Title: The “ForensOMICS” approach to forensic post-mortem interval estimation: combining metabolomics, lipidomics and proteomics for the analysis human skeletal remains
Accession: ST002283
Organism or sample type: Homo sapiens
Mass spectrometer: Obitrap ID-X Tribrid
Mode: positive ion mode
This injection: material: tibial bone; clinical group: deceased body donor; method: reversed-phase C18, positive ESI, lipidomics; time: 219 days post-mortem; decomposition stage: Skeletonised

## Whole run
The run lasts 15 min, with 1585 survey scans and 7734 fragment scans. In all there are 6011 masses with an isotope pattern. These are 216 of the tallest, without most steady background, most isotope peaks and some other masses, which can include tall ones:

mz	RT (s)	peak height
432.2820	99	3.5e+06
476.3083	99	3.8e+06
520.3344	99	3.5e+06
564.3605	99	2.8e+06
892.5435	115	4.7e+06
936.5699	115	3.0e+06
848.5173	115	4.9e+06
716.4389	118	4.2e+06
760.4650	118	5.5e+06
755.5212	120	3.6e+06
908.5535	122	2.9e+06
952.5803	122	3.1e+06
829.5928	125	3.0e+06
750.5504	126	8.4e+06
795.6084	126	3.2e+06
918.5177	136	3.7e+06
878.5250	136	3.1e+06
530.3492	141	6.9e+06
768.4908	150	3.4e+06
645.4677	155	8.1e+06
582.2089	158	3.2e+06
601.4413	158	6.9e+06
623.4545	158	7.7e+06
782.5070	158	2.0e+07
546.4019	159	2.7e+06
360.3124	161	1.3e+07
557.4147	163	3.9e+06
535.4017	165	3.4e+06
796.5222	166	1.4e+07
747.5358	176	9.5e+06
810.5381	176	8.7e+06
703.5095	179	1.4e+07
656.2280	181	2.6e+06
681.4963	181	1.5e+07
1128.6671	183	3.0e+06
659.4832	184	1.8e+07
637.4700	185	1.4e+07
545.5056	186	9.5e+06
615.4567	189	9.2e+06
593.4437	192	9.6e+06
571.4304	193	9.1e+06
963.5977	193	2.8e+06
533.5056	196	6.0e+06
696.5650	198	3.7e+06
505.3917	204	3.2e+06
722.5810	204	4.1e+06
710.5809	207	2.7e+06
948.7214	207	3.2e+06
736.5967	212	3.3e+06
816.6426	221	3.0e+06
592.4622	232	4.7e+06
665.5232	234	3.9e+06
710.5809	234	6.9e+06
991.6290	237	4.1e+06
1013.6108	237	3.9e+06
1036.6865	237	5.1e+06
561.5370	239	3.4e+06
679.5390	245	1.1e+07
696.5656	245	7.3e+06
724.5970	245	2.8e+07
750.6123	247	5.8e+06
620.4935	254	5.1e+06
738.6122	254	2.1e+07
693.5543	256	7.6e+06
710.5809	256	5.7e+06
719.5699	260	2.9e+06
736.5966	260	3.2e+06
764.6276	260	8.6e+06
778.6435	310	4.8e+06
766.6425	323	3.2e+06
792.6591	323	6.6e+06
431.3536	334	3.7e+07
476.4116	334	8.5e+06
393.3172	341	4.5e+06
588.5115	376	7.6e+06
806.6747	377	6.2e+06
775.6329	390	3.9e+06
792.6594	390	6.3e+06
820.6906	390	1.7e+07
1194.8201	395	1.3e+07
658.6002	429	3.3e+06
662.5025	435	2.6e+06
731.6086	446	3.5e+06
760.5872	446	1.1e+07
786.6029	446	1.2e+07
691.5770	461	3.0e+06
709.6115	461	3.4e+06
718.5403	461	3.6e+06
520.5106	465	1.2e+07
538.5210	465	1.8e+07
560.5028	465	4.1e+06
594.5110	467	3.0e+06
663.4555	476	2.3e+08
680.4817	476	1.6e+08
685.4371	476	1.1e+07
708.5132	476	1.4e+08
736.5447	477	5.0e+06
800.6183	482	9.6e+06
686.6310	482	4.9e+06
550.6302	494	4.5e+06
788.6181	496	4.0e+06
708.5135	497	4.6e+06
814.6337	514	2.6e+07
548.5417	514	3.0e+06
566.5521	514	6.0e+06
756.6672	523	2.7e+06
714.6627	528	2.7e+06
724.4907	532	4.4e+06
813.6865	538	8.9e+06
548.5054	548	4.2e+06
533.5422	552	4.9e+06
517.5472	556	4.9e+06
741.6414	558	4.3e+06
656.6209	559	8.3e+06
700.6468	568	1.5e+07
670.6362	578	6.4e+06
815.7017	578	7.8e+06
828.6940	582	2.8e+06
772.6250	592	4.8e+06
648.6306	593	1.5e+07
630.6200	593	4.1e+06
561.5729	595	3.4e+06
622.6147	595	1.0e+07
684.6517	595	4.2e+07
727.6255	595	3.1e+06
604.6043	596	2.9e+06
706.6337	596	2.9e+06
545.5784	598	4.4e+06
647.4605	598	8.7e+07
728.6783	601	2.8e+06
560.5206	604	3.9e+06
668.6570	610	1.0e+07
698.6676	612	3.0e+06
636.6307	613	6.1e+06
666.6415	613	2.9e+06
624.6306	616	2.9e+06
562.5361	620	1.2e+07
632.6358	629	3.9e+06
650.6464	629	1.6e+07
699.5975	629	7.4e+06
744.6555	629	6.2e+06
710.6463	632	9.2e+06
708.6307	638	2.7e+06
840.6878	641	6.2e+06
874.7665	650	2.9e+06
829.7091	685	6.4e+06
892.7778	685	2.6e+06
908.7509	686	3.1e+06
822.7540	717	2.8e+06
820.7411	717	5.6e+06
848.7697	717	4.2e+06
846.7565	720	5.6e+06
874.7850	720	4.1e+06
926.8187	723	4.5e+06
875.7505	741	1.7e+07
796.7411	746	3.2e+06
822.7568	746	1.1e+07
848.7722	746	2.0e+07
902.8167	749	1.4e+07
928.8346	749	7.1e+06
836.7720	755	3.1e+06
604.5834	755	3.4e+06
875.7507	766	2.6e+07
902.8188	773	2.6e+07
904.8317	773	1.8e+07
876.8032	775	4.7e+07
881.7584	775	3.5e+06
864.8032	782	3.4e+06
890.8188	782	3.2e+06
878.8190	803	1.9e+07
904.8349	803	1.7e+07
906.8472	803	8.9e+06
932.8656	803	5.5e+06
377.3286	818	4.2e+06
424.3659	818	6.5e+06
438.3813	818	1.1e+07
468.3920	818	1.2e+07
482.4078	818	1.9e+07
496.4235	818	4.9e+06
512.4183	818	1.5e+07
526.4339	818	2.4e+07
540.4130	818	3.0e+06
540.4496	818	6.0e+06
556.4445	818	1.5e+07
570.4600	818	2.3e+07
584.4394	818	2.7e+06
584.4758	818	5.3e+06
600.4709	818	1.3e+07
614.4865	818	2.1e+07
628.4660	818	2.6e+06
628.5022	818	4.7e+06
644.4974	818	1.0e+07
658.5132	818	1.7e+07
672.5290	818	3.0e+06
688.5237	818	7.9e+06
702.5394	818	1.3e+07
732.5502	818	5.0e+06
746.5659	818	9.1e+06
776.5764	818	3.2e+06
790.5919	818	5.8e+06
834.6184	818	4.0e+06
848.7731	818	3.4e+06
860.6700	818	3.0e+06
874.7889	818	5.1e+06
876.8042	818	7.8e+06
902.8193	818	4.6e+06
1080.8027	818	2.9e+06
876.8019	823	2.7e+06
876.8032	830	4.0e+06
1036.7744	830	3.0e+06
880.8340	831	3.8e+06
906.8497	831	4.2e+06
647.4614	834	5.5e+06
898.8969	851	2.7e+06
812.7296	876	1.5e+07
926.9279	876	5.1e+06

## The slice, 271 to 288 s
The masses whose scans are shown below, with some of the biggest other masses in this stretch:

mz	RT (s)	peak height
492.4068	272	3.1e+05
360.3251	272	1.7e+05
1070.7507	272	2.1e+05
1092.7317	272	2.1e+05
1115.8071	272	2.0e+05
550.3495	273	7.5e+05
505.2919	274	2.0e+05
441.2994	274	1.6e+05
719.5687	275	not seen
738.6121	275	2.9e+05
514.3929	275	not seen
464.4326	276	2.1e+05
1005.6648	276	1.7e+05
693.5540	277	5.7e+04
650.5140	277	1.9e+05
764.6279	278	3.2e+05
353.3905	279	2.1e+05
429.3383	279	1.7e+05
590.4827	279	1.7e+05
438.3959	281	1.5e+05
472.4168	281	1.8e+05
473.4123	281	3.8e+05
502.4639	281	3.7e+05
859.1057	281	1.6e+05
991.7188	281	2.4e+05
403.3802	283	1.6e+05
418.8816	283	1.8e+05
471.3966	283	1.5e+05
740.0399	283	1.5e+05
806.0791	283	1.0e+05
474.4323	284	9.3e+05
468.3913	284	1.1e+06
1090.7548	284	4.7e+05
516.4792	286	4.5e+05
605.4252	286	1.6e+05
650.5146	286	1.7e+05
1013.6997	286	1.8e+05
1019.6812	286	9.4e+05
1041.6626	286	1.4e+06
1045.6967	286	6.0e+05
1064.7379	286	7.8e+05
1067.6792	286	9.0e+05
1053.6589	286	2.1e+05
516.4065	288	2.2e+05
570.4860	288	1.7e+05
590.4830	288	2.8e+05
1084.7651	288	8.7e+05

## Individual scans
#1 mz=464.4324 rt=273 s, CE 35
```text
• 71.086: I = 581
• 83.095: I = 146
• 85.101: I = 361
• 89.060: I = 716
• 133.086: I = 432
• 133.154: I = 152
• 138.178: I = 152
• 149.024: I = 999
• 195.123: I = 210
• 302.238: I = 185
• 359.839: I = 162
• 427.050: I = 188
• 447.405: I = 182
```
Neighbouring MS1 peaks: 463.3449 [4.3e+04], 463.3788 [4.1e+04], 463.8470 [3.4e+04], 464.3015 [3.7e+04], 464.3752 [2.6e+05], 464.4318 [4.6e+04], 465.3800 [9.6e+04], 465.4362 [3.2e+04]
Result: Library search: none. Formula: undetermined. By mass alone: 89.060 C4H9O2+, 85.101 C6H13+, 71.086 C5H11+. The spectrum may be mixed.

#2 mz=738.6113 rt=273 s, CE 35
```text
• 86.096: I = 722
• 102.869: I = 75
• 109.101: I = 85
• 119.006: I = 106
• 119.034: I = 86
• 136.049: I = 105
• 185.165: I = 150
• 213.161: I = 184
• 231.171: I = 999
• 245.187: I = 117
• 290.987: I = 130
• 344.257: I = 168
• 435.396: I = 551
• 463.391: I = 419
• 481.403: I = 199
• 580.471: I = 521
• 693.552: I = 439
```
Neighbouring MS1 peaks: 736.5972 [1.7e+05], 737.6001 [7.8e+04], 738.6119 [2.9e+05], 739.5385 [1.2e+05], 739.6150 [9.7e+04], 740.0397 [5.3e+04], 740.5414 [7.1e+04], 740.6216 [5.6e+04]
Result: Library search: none. Formula: undetermined. Mass differences fit C2H7N to 693.552. By mass alone: 109.101 C8H13+, 86.096 C5H12N+.

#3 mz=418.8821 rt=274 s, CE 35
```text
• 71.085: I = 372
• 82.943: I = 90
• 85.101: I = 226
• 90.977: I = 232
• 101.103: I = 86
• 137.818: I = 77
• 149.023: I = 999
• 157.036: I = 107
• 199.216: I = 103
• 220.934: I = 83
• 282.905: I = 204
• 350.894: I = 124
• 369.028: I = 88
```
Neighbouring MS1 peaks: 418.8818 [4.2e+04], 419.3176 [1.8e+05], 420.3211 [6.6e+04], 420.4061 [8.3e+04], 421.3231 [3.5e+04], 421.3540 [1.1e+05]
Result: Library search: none. Formula: undetermined. By mass alone: 85.101 C6H13+, 71.085 C5H11+. The spectrum may be mixed.

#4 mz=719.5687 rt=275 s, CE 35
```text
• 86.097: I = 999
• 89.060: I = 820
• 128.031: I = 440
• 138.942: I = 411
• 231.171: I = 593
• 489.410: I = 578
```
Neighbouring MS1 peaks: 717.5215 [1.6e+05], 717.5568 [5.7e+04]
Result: Ion formula probably C39H80N2O7P+. This scan alone may not settle the call. Estimated probability 0.69.
Fragment ions: 231.171 C11H23N2O3+; 138.942 CO6P+; 86.097 C5H12N+

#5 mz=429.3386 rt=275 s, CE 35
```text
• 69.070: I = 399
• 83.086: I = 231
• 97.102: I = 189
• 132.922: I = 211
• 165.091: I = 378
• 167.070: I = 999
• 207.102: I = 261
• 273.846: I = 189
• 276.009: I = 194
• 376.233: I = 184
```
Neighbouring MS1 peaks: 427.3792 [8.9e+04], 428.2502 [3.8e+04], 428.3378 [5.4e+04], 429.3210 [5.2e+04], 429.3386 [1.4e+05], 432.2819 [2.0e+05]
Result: Ion formula probably C28H45O3+. This scan alone may not settle the call. Estimated probability 0.69.
Fragment ions: 207.102 C12H15O3+; 167.070 C9H11O3+; 165.091 C10H13O2+; 97.102 C7H13+; 83.086 C6H11+; 69.070 C5H9+

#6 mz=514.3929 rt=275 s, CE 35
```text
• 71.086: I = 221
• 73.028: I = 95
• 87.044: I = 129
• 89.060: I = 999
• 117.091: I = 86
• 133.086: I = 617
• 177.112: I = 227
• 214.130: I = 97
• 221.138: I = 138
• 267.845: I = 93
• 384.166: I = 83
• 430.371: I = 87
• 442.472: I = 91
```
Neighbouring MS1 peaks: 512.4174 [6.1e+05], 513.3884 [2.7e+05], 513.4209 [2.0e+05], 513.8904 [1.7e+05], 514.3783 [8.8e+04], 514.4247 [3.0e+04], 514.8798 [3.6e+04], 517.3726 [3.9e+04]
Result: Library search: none. Formula: undetermined. By mass alone: 117.091 C6H13O2+, 89.060 C4H9O2+, 87.044 C4H7O2+, 73.028 C3H5O2+, 71.086 C5H11+.

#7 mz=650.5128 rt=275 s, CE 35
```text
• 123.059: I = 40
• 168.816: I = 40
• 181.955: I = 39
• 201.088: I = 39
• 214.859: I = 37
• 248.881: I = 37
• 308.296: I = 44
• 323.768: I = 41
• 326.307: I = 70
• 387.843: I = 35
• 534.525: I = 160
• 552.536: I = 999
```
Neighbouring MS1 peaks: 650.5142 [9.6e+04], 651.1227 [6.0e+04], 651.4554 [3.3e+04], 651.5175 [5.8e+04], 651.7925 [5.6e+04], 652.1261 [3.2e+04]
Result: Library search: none. Ranked ion formulas (unconfirmed): C35H73NO7P+ 0.57. Top candidate: [M+H]+ of C35H72NO7P. Under C35H73NO7P+: fragments: 552.536 C35H70NO3+, 326.307 C20H40NO2+, 308.296 C20H38NO+. Mass differences fit H3PO4 to 552.536.

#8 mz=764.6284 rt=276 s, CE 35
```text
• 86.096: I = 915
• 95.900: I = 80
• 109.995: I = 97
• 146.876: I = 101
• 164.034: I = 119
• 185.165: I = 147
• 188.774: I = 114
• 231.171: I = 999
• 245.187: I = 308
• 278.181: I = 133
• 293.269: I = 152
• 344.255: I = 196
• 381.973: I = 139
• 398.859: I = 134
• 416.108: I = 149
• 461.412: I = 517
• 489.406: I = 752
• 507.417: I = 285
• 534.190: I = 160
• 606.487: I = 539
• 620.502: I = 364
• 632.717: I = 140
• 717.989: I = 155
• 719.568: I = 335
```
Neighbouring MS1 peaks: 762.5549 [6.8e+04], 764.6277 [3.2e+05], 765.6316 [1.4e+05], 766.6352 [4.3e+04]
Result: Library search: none. Formula: undetermined. Mass differences fit C2H7N to 719.568. By mass alone: 86.096 C5H12N+.

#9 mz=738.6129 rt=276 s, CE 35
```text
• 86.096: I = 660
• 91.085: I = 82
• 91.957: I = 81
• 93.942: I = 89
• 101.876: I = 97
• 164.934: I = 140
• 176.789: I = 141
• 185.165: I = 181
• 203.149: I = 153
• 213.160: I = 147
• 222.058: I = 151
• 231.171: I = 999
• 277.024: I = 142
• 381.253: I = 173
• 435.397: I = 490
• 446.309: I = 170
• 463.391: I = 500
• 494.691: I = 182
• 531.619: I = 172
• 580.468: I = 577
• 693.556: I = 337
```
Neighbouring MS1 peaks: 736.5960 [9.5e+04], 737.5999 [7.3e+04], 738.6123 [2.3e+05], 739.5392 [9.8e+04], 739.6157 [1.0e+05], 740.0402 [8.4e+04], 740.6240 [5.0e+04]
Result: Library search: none. Formula: undetermined. Mass differences fit C2H7N to 693.556. By mass alone: 86.096 C5H12N+.

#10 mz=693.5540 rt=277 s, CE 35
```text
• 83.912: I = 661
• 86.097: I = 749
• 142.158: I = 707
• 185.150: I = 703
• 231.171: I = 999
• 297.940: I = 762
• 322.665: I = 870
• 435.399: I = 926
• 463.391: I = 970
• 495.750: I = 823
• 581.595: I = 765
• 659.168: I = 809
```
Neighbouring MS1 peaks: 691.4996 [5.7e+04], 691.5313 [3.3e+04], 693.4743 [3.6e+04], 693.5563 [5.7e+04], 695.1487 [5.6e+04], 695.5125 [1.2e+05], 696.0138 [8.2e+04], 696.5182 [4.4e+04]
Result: Composition C39H73N4O6+; not identified further. This scan alone may not settle the call.

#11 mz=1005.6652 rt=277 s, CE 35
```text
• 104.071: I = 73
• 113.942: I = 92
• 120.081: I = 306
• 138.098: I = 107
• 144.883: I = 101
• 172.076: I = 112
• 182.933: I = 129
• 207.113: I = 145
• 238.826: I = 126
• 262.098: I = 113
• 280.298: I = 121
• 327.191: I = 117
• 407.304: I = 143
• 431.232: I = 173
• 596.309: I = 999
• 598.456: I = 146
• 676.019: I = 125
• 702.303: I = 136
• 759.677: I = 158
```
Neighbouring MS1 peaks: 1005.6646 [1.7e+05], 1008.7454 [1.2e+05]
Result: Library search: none. Formula: undetermined. By mass alone: 120.081 C8H10N+, 104.071 C4H10NO2+.

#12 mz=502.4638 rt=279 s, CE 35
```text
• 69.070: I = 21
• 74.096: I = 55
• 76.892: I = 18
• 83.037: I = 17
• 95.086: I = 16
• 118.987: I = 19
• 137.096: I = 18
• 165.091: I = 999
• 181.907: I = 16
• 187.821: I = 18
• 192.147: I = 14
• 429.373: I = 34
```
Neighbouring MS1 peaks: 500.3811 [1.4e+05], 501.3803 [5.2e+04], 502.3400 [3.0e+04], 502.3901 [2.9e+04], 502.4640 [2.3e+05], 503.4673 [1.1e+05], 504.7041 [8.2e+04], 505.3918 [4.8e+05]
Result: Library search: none. Ranked ion formulas (unconfirmed): C33H60NO2+ 0.70. Top candidate: [M+H]+ of C33H59NO2. Under C33H60NO2+: peaks explained: 165.091 C10H13O2+, 74.096 C4H12N+.

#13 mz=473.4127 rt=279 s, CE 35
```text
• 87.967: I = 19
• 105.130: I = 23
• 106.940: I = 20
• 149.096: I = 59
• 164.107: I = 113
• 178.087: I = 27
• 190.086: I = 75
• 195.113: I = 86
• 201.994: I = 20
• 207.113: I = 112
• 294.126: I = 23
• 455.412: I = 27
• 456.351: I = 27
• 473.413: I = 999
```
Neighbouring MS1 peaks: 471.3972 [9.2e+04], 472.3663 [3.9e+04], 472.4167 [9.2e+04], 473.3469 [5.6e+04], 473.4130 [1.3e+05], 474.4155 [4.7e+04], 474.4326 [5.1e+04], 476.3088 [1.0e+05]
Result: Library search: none. Ranked ion formulas (unconfirmed): C30H53N2O2+ 0.28. By mass alone: 164.107 C10H14NO+, 149.096 C10H13O+.

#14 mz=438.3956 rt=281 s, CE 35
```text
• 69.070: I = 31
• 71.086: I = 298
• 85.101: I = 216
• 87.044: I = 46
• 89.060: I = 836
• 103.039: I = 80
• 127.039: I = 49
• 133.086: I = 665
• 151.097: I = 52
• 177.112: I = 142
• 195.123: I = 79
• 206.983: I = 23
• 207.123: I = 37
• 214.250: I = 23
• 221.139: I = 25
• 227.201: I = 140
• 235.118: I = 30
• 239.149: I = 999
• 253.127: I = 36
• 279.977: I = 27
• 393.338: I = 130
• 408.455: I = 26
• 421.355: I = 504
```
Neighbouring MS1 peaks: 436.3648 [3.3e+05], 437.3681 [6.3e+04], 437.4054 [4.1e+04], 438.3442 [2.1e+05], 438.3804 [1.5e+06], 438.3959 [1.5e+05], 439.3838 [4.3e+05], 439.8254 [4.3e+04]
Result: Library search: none. Formula: undetermined. By mass alone: 151.097 C6H15O4+, 103.039 C4H7O3+, 89.060 C4H9O2+, 85.101 C6H13+, 71.086 C5H11+. The spectrum may be mixed.

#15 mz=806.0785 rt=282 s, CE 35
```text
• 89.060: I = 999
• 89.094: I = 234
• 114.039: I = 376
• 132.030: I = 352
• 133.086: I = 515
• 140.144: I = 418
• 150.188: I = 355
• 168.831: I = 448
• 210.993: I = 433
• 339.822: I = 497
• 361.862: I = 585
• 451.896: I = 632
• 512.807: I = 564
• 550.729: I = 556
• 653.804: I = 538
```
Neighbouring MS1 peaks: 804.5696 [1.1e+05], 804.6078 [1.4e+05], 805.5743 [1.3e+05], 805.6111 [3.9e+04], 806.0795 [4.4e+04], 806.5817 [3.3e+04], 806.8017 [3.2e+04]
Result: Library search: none. Formula: undetermined. By mass alone: 140.144 C9H18N+, 89.060 C4H9O2+. The spectrum may be mixed.

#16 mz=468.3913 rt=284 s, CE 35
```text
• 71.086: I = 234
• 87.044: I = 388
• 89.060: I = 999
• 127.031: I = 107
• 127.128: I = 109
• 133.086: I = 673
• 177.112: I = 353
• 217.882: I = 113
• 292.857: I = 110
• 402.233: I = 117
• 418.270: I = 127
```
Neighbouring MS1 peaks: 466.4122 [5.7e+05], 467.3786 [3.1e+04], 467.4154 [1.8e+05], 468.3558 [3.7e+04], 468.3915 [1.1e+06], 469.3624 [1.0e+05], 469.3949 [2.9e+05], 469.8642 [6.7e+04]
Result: Ion formula probably C24H54NO7+. This scan alone may not settle the call. Estimated probability 0.70.
Ranked candidates for C24H50O7 [M+NH4]+: Hexaethylene glycol monododecyl ether, CCCCCCCCCCCCOCCOCCOCCOCCOCCOCCO (25%); CCCCCCCCCCCCCOCC(O)COCCOCCOCCOCCO (5%); something else (70%)
Fragment ions: 87.044 C4H7O2+; 71.086 C5H11+

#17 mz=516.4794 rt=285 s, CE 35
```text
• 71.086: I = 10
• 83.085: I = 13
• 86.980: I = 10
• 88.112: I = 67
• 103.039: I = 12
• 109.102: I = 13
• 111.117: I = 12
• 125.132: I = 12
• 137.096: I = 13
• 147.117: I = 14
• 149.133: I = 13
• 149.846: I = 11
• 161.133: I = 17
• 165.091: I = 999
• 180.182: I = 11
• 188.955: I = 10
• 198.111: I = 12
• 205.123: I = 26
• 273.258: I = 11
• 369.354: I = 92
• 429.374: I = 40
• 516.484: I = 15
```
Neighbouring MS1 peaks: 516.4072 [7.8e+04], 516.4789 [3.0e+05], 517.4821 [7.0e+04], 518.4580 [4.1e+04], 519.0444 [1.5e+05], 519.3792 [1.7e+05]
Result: Ion formula probably C34H62NO2+. Estimated probability 0.89.
Fragment ions: 516.484 precursor; 165.091 C10H13O2+; 88.112 C5H14N+

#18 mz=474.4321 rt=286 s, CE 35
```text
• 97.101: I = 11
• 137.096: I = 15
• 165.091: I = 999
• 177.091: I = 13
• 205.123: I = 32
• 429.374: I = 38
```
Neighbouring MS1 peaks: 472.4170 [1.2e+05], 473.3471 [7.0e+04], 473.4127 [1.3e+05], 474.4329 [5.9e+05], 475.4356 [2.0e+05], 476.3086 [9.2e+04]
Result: Ion formula probably C31H56NO2+. Estimated probability 0.56.
Fragment ions: 165.091 C10H13O2+

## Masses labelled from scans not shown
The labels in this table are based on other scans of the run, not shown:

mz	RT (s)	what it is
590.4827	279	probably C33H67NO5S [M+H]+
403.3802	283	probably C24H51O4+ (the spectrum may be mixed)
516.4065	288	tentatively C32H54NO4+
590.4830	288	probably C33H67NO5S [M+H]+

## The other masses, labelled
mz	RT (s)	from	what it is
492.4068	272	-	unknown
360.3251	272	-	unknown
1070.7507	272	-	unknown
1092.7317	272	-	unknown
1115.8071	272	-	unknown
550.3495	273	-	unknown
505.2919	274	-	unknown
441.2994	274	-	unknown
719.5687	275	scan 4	tentatively C39H80N2O7P+ (not in the survey scan, so doubtful)
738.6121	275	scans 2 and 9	unknown
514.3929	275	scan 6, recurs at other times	unknown (perhaps background, or a peak's tail)
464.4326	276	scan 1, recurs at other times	unknown (perhaps background, or a peak's tail)
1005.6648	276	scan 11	unknown
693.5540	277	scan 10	probably C39H73N4O6+
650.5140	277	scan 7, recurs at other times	unknown (perhaps background, or a peak's tail)
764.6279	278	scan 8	unknown
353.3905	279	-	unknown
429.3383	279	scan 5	tentatively C28H45O3+
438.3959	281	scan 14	unknown
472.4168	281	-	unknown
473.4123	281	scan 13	unknown
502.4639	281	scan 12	unknown
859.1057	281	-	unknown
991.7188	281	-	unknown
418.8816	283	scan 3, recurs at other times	unknown (perhaps background, or a peak's tail)
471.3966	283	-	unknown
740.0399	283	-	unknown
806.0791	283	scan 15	unknown
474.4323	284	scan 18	tentatively C31H56NO2+
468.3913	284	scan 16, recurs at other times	tentatively C24H54NO7+ (perhaps background, or a peak's tail)
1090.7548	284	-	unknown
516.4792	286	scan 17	tentatively C34H62NO2+
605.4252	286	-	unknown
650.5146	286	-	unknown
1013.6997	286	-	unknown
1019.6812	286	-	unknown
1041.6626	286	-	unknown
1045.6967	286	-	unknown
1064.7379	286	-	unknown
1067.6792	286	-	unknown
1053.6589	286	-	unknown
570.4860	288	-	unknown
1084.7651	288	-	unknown